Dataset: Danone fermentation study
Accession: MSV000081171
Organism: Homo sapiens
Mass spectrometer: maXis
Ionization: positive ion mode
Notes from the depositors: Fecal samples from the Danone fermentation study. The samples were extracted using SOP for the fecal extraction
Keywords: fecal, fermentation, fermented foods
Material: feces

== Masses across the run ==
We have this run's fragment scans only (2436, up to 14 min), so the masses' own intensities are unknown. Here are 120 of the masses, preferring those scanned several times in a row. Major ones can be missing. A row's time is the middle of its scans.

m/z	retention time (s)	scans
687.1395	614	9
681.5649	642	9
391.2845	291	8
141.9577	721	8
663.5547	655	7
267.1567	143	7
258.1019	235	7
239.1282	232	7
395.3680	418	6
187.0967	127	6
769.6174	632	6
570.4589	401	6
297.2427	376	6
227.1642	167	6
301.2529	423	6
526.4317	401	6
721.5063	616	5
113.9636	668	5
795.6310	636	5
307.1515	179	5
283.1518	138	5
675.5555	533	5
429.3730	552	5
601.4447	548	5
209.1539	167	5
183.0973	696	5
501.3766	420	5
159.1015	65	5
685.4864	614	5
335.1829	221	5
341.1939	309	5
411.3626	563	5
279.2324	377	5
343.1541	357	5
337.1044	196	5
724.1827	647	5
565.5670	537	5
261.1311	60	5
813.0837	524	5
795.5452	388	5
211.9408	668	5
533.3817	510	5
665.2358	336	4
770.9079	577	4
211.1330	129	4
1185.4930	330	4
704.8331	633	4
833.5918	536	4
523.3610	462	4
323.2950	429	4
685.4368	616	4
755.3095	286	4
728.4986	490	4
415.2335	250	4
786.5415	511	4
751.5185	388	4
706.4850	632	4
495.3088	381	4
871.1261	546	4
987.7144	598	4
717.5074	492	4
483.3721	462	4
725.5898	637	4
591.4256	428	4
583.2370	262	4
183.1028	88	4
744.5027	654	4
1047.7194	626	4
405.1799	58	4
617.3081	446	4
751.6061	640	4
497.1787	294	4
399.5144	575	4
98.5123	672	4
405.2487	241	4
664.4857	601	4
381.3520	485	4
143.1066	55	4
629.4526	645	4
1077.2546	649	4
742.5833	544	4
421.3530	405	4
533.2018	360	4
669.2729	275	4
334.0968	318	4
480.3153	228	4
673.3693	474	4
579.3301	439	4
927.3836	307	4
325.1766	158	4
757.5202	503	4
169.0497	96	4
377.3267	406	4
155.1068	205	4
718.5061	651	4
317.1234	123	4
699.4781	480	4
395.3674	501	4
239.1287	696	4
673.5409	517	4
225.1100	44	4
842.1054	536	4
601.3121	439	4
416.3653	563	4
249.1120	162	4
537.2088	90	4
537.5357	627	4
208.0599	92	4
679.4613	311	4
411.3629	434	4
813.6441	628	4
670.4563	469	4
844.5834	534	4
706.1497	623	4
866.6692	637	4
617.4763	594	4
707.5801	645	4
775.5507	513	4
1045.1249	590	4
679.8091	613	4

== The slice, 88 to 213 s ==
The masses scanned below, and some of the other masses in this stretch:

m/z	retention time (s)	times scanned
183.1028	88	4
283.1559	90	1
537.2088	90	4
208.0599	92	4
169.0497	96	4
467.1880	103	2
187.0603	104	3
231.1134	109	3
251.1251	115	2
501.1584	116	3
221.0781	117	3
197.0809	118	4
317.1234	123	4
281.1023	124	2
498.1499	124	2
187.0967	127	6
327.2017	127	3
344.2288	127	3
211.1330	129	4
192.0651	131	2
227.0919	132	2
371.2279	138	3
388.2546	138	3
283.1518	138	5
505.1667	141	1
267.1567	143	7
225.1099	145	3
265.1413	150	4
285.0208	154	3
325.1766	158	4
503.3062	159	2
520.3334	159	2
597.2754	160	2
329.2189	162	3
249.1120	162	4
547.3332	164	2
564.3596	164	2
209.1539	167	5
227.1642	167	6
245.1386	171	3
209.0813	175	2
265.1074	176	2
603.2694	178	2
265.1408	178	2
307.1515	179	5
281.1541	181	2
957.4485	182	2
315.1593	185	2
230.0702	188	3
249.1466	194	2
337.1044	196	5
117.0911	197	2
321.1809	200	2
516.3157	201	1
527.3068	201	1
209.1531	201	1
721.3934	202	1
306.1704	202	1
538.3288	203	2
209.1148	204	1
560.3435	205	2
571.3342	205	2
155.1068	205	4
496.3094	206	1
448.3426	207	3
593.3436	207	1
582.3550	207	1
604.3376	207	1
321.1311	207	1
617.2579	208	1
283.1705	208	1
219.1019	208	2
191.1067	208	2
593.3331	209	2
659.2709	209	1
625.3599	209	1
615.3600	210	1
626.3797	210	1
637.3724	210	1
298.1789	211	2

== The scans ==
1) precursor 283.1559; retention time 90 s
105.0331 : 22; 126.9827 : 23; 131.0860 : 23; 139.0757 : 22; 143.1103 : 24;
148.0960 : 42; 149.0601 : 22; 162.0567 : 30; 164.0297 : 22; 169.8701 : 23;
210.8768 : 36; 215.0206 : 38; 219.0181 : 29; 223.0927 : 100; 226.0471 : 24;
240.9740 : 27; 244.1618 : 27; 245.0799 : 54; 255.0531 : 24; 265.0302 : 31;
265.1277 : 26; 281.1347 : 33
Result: Low-mass fragments fit 139.0757 C8H11O2+, 131.0860 C10H11+, 105.0331 C7H5O+. Possible markers: 105.0331 (benzoyl). No formula scored well. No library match.

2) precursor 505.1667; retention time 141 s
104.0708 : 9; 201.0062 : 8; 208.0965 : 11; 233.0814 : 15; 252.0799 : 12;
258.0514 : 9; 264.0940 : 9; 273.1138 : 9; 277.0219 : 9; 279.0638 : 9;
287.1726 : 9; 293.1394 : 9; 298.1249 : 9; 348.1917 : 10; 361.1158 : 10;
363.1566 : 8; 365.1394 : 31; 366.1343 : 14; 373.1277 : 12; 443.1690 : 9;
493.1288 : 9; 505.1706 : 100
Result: Low-mass fragments fit 104.0708 C4H10NO2+. No formula scored well. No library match.

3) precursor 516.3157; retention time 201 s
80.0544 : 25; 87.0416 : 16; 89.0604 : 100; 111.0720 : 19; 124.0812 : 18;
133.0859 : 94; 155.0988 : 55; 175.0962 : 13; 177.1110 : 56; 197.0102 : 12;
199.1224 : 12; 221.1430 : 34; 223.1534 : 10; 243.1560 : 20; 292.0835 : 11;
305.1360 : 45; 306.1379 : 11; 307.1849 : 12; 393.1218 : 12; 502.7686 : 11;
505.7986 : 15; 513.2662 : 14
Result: Best ion formula, uncertain: C26H46NO9+. A better scan would help confirm this.

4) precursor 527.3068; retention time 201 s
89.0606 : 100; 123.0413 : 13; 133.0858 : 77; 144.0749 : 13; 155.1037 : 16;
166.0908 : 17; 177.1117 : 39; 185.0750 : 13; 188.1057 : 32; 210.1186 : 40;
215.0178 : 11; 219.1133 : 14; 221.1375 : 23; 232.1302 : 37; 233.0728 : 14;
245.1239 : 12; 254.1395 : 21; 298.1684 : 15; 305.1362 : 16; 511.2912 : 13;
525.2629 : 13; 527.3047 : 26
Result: Best ion formula, uncertain: C24H47O12+. A better scan would help confirm this.

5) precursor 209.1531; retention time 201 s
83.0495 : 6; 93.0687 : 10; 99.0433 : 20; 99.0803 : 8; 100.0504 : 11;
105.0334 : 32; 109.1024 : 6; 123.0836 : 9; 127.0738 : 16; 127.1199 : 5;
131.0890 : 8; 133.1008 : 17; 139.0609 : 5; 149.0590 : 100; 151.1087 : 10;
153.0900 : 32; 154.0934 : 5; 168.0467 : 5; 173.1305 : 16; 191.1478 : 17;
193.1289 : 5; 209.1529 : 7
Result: Ion formula C13H21O2+; adduct and structure open. A better scan would help confirm this. Much of the strong signal is not assigned to this ion.

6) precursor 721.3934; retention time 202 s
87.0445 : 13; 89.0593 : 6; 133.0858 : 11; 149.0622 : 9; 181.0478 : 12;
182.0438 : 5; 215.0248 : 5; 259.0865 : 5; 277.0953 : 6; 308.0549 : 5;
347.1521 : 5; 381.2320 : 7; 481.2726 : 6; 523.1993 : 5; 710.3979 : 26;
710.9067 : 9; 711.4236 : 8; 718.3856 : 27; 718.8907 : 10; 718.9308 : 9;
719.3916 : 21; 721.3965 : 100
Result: Low-mass fragments fit 133.0858 C6H13O3+, 87.0445 C4H7O2+. Possible markers: 133.0858 (polyethylene glycol unit). No formula scored well. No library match.

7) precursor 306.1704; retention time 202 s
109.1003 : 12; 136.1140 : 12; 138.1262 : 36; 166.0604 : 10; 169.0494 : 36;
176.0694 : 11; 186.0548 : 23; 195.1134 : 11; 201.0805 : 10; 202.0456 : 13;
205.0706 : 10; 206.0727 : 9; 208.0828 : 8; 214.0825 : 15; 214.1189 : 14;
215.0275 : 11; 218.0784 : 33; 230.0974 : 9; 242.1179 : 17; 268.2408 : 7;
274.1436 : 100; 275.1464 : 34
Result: Best ion formula, uncertain: C17H24NO4+. A better scan would help confirm this.

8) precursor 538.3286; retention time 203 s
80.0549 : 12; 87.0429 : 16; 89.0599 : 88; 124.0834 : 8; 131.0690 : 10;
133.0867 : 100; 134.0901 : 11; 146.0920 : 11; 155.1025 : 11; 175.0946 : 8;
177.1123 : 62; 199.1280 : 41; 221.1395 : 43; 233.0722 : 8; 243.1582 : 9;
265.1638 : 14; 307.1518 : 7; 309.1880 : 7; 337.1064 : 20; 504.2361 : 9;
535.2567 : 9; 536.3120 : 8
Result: Low-mass fragments fit 89.0599 C4H9O2+. Possible markers: 89.0599 (polyethylene glycol unit). No formula scored well. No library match.

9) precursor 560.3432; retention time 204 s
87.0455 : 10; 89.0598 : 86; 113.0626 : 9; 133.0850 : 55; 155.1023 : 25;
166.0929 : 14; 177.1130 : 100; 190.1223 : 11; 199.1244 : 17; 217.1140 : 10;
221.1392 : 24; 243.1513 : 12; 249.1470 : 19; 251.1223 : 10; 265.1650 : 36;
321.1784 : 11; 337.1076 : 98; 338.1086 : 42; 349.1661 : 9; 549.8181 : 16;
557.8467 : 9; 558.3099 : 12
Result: Best ion formula, uncertain: C28H50NO10+. (p = 0.83).
Peak assignments: 265.1650 C12H25O6+; 221.1392 C10H21O5+; 190.1223 C12H16NO+; 177.1130 C8H17O4+; 89.0598 C4H9O2+

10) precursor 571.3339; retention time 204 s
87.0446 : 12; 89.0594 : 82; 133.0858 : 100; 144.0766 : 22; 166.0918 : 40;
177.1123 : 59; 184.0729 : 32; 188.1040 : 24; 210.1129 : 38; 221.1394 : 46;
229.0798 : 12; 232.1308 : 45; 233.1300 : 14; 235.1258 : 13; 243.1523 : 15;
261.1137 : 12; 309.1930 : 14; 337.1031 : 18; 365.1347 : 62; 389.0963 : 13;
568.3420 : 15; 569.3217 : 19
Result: Low-mass fragments fit 144.0766 C5H10N3O2+, 133.0858 C6H13O3+, 89.0594 C4H9O2+, 87.0446 C4H7O2+. Possible markers: 133.0858 (polyethylene glycol unit), 89.0594 (polyethylene glycol unit). No formula scored well. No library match.

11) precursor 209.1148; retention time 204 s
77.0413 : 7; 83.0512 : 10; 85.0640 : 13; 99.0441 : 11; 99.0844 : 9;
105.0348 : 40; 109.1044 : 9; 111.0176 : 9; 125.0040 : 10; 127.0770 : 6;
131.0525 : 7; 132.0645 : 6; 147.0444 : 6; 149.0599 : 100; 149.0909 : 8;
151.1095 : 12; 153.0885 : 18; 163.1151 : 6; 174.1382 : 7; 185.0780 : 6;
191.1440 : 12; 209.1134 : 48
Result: Best ion formula, uncertain: C10H18NaO3+. A better scan would help confirm this.

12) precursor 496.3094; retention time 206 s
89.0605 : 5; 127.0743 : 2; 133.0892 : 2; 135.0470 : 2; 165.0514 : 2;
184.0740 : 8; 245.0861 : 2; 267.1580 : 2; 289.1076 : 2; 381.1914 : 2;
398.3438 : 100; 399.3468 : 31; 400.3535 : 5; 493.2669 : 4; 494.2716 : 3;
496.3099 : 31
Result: Best ion formula, uncertain: C27H46NO5S+.

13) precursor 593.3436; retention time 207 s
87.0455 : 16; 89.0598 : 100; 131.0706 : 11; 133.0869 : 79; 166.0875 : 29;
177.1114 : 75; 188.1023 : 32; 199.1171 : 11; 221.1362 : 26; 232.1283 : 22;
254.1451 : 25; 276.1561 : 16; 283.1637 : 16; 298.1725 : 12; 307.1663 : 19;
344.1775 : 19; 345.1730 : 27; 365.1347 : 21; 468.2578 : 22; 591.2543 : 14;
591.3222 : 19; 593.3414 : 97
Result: Low-mass fragments fit 131.0706 C6H11O3+, 89.0598 C4H9O2+. Possible markers: 89.0598 (polyethylene glycol unit). No formula scored well. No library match.

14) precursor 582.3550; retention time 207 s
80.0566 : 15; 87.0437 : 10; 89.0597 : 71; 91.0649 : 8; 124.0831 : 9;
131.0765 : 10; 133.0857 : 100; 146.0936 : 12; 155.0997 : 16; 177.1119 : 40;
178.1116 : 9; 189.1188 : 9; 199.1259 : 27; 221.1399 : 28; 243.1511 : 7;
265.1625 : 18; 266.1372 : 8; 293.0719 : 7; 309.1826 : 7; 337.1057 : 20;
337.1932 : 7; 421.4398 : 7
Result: Low-mass fragments fit 133.0857 C6H13O3+, 89.0597 C4H9O2+, 87.0437 C4H7O2+. Possible markers: 133.0857 (polyethylene glycol unit), 89.0597 (polyethylene glycol unit). No formula scored well. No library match.

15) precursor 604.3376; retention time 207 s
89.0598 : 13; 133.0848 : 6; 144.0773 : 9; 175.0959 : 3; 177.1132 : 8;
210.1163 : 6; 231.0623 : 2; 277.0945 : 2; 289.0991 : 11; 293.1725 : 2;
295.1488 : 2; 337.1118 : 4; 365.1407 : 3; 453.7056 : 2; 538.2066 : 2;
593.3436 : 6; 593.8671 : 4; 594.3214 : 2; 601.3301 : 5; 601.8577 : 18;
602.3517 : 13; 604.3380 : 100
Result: Low-mass fragments fit 144.0773 C5H10N3O2+, 89.0598 C4H9O2+. Possible markers: 89.0598 (polyethylene glycol unit). No formula scored well. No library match.

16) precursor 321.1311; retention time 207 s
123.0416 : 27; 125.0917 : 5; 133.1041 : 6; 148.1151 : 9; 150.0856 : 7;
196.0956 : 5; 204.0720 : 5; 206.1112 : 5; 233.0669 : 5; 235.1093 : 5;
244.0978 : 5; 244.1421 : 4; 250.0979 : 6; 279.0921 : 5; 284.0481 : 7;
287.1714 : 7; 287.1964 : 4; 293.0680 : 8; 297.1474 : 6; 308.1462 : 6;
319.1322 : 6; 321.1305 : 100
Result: Best ion formula, uncertain: C15H22NaO6+.

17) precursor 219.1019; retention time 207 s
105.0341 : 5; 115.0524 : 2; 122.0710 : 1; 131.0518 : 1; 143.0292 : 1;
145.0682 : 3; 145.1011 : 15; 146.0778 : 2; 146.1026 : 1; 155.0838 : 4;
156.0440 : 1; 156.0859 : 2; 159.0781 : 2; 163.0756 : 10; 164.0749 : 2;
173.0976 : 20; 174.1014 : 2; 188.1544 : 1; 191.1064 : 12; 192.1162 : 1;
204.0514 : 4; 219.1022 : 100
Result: Ion formula C13H15O3+; adduct and structure open. A better scan would help confirm this. (p = 0.98).
Peak assignments: 219.1022 C13H15O3+ precursor; 191.1064 C12H15O2+ loss of CO; 163.0756 C10H11O2+ loss of C3H4O; 145.1011 C11H13+ loss of C2H2O3; 105.0341 C7H5O+
Structure candidates for C13H16O4 [M+H-H2O]+, most likely first: 23% Ibuprofen carboxy acid, CC(Cc1ccc(C(C)C(=O)O)cc1)C(=O)O; 77% other

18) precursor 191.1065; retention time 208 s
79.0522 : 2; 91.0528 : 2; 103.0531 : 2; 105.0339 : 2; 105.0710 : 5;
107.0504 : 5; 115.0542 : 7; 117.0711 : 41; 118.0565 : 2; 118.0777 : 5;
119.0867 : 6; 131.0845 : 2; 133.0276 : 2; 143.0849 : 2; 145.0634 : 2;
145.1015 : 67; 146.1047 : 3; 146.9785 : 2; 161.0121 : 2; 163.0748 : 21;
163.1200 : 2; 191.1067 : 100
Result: Ion C12H15O2+, likely [M+H]+ of C12H14O2; structure open. A better scan would help confirm this. (p = 0.76).
Peak assignments: 191.1067 C12H15O2+ precursor; 163.0748 C10H11O2+ loss of C2H4; 145.1015 C11H13+ loss of CH2O2; 115.0542 C9H7+ loss of C3H8O2

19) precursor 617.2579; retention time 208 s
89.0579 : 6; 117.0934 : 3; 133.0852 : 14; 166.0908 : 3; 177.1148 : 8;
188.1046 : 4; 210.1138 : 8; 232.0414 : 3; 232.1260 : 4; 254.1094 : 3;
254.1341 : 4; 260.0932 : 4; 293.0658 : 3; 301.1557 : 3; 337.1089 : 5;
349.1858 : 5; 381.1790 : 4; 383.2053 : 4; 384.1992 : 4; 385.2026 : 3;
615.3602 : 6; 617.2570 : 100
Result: Best ion formula, uncertain: C30H42NaO12+. A better scan would help confirm this.

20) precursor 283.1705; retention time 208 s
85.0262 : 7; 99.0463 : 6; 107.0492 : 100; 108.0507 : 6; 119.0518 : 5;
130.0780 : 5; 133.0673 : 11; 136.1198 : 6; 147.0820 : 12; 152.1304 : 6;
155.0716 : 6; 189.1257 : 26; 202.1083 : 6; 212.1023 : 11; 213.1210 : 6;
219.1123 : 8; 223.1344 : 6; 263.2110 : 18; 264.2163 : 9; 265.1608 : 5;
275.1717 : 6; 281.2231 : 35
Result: Best ion formula, uncertain: C19H23O2+. A better scan would help confirm this.

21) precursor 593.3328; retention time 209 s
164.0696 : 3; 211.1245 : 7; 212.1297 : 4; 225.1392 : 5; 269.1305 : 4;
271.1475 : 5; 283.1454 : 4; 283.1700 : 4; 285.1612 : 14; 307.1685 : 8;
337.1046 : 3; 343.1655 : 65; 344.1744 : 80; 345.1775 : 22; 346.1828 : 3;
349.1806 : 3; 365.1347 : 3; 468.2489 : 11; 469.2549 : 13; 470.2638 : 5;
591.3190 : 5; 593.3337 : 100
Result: Ion C33H45N4O6+, likely [M+H]+ of C33H44N4O6; structure open. (p = 0.84). Likely class: Tetrapyrroles and derivatives.
Peak assignments: 593.3337 C33H45N4O6+ precursor; 468.2489 C26H34N3O5+; 344.1744 C19H24N2O4+•; 343.1655 C19H23N2O4+; 283.1700 C19H23O2+; 271.1475 C21H19+; 225.1392 C15H17N2+
Structure candidates for C33H44N4O6 [M+H]+, most likely first: 12% CCC1=C(C)C(=O)NC1CC1=NC(=Cc2[nH]c(CC3NC(=O)C(CC)C3C)c(C)c2CCC(=O)O)C(CCC(=O)O)=C1C (in silico); 4% CCC=C(C)C(Cc1[nH]c(C=C2N=C(CC3NC(=O)C(C)=C3CC)C(C)=C2CCC(=O)O)c(CCC(=O)O)c1C)NC=O; 84% other

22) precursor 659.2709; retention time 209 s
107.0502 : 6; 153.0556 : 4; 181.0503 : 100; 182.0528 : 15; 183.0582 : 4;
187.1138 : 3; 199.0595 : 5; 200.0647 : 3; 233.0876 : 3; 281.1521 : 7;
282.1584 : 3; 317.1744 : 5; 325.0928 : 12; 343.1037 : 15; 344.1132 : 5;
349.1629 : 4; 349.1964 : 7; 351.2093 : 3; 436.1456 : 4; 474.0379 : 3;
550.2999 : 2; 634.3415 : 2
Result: Ion C34H43O13+, likely [M+H]+ of C34H42O13; structure open. A better scan would help confirm this. (p = 0.71).
Peak assignments: 349.1964 C27H25+; 343.1037 C15H19O9+; 325.0928 C15H17O8+; 317.1744 C19H25O4+; 199.0595 C9H11O5+; 181.0503 C9H9O4+; 107.0502 C7H7O+

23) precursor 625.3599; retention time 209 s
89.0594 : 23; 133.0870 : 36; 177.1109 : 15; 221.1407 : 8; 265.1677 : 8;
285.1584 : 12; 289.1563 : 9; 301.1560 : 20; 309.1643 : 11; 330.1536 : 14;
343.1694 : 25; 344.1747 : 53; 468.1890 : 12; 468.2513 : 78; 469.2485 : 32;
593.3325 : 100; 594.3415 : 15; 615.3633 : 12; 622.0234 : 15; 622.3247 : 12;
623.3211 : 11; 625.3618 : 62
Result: Ion C34H49N4O7+, likely [M+H]+ of C34H48N4O7; structure open. (p = 0.91). Likely class: Tetrapyrroles and derivatives. A better scan would help confirm this.
Peak assignments: 625.3618 C34H49N4O7+ precursor; 594.3415 C33H46N4O6+•; 593.3325 C33H45N4O6+ loss of CH4O; 468.2513 C28H36O6+•; 468.1890 C25H28N2O7+•; 343.1694 C24H23O2+; 330.1536 C13H22N4O6+•; 309.1643 C24H21+

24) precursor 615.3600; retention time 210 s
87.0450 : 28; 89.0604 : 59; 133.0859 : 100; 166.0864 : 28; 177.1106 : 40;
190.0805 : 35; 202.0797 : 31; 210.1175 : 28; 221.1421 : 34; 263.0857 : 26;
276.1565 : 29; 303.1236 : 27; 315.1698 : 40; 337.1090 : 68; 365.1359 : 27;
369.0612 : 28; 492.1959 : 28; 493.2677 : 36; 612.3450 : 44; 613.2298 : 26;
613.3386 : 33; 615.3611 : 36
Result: Best ion formula, uncertain: C28H55O14+. This spectrum alone may not be enough to confirm it.

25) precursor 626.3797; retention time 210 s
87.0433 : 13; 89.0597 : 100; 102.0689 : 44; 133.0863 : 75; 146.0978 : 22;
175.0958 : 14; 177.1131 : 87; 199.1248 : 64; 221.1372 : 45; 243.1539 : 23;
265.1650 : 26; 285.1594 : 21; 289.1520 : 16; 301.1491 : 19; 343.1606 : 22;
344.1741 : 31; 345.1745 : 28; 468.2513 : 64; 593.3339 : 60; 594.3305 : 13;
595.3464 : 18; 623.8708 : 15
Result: Low-mass fragments fit 133.0863 C6H13O3+, 89.0597 C4H9O2+. Possible markers: 133.0863 (polyethylene glycol unit), 89.0597 (polyethylene glycol unit). No formula scored well. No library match.

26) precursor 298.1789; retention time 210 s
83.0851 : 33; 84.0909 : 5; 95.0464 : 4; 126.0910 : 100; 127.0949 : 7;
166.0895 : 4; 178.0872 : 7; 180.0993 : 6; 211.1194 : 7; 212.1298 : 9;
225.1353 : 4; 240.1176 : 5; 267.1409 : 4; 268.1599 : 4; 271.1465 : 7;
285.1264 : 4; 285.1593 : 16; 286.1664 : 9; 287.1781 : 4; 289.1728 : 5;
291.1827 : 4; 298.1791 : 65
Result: Best ion formula, uncertain: C17H25NNaO2+. A better scan would help confirm this. (p = 0.71).
Peak assignments: 298.1791 C17H25NNaO2+ precursor; 180.0993 C8H15NNaO2+; 178.0872 C10H12NO2+; 126.0910 C7H12NO+; 83.0851 C6H11+
Structure candidates for C17H25NO2 [M+Na]+, most likely first: 13% Menthyl anthranilate, CC1CCC(C(C)C)C(OC(=O)c2ccccc2N)C1; 87% other

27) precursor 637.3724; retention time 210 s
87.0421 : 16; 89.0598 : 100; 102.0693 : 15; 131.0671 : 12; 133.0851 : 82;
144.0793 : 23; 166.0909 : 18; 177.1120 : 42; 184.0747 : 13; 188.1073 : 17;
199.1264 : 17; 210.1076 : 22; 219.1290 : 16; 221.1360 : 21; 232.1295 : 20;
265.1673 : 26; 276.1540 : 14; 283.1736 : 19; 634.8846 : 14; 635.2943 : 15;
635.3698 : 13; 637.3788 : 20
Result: Best ion formula, uncertain: C36H54NaO8+. A better scan would help confirm this.

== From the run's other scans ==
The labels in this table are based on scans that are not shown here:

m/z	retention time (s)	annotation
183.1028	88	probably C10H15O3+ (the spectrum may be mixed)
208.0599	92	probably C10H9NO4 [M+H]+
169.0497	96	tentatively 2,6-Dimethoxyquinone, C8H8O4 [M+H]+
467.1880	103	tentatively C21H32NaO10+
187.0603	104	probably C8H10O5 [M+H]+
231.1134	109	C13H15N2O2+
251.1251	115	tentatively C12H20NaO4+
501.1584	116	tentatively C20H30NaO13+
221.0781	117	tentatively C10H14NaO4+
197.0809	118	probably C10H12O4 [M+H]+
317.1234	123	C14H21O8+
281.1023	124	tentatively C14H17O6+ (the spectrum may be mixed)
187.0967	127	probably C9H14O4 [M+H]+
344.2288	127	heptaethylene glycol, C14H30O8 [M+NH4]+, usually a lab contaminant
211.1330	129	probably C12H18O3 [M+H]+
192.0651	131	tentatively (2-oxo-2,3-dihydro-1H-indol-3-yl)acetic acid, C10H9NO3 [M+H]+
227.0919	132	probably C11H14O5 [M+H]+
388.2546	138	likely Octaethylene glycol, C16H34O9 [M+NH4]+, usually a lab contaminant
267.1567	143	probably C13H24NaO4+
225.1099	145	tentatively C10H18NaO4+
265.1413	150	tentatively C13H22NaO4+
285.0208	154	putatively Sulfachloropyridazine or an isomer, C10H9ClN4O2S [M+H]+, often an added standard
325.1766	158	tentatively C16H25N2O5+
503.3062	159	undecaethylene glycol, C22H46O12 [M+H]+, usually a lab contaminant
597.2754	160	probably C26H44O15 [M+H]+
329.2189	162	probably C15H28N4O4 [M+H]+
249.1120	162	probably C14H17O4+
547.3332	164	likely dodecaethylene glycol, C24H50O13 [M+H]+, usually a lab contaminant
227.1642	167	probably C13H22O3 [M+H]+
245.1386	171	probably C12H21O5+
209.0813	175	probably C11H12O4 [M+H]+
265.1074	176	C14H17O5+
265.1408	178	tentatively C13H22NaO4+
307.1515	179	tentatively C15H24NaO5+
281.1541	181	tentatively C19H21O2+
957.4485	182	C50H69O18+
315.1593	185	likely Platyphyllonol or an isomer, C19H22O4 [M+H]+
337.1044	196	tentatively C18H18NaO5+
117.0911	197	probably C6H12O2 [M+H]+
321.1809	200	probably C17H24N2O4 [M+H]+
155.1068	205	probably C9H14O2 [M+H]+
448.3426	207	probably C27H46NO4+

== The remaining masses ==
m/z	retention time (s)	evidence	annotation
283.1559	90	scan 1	unlabelled
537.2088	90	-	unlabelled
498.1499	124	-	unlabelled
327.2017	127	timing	probably [M+H]+ of the molecule that gives 344.2288 (heptaethylene glycol), usually a lab contaminant
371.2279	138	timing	probably [M+H]+ of the molecule that gives 388.2546 (likely Octaethylene glycol), usually a lab contaminant
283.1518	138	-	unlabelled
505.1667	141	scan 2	unlabelled
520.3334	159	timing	probably [M+NH4]+ of the molecule that gives 503.3062 (undecaethylene glycol), usually a lab contaminant
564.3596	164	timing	probably [M+NH4]+ of the molecule that gives 547.3332 (likely dodecaethylene glycol), usually a lab contaminant
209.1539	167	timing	probably [M+H-H2O]+ of the molecule that gives 227.1642 (C13H22O3)
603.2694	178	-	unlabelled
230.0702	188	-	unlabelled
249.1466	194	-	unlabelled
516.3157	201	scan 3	tentatively C26H46NO9+, in a PEG-type series, so probably a contaminant
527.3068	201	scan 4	tentatively C24H47O12+, in a PEG-type series, so probably a contaminant
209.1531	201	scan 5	probably C13H21O2+ (the spectrum may be mixed)
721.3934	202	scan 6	unlabelled
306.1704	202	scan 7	tentatively C17H24NO4+
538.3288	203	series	probably an ethoxylated polymer, one of a series with steps of C2H4O
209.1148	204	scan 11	tentatively C10H18NaO3+
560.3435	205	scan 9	tentatively C28H50NO10+, in a PEG-type series, so probably a contaminant
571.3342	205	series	probably an ethoxylated polymer, one of a series with steps of C2H4O
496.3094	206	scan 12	tentatively C27H46NO5S+
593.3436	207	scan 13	unlabelled
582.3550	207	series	probably an ethoxylated polymer, one of a series with steps of C2H4O
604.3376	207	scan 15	unlabelled
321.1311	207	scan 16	tentatively C15H22NaO6+
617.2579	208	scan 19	tentatively C30H42NaO12+
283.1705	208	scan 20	tentatively C19H23O2+
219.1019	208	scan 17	probably C13H15O3+
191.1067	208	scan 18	probably C12H14O2 [M+H]+
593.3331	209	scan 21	probably C33H44N4O6 [M+H]+
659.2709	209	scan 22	probably C34H42O13 [M+H]+
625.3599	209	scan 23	probably C34H48N4O7 [M+H]+
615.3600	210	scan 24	tentatively C28H55O14+, in a PEG-type series, so probably a contaminant
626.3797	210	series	probably an ethoxylated polymer, one of a series with steps of C2H4O
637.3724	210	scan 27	tentatively C36H54NaO8+
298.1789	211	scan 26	tentatively C17H25NNaO2+

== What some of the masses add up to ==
- At 127 s, 2 masses probably come from one molecule, heptaethylene glycol (C14H30O8), usually a lab contaminant: 344.2288 [M+NH4]+ and 327.2017 [M+H]+.
- At 138 s, 2 masses probably come from one molecule, likely Octaethylene glycol (C16H34O9), usually a lab contaminant: 388.2546 [M+NH4]+ and 371.2279 [M+H]+.
- At 159 s, 2 masses probably come from one molecule, undecaethylene glycol (C22H46O12), usually a lab contaminant: 503.3062 [M+H]+ and 520.3334 [M+NH4]+.
- At 164 s, 2 masses probably come from one molecule, likely dodecaethylene glycol (C24H50O13), usually a lab contaminant: 547.3332 [M+H]+ and 564.3596 [M+NH4]+.
- At 167 s, 2 masses probably come from one molecule, C13H22O3: 227.1642 [M+H]+ and 209.1539 [M+H-H2O]+.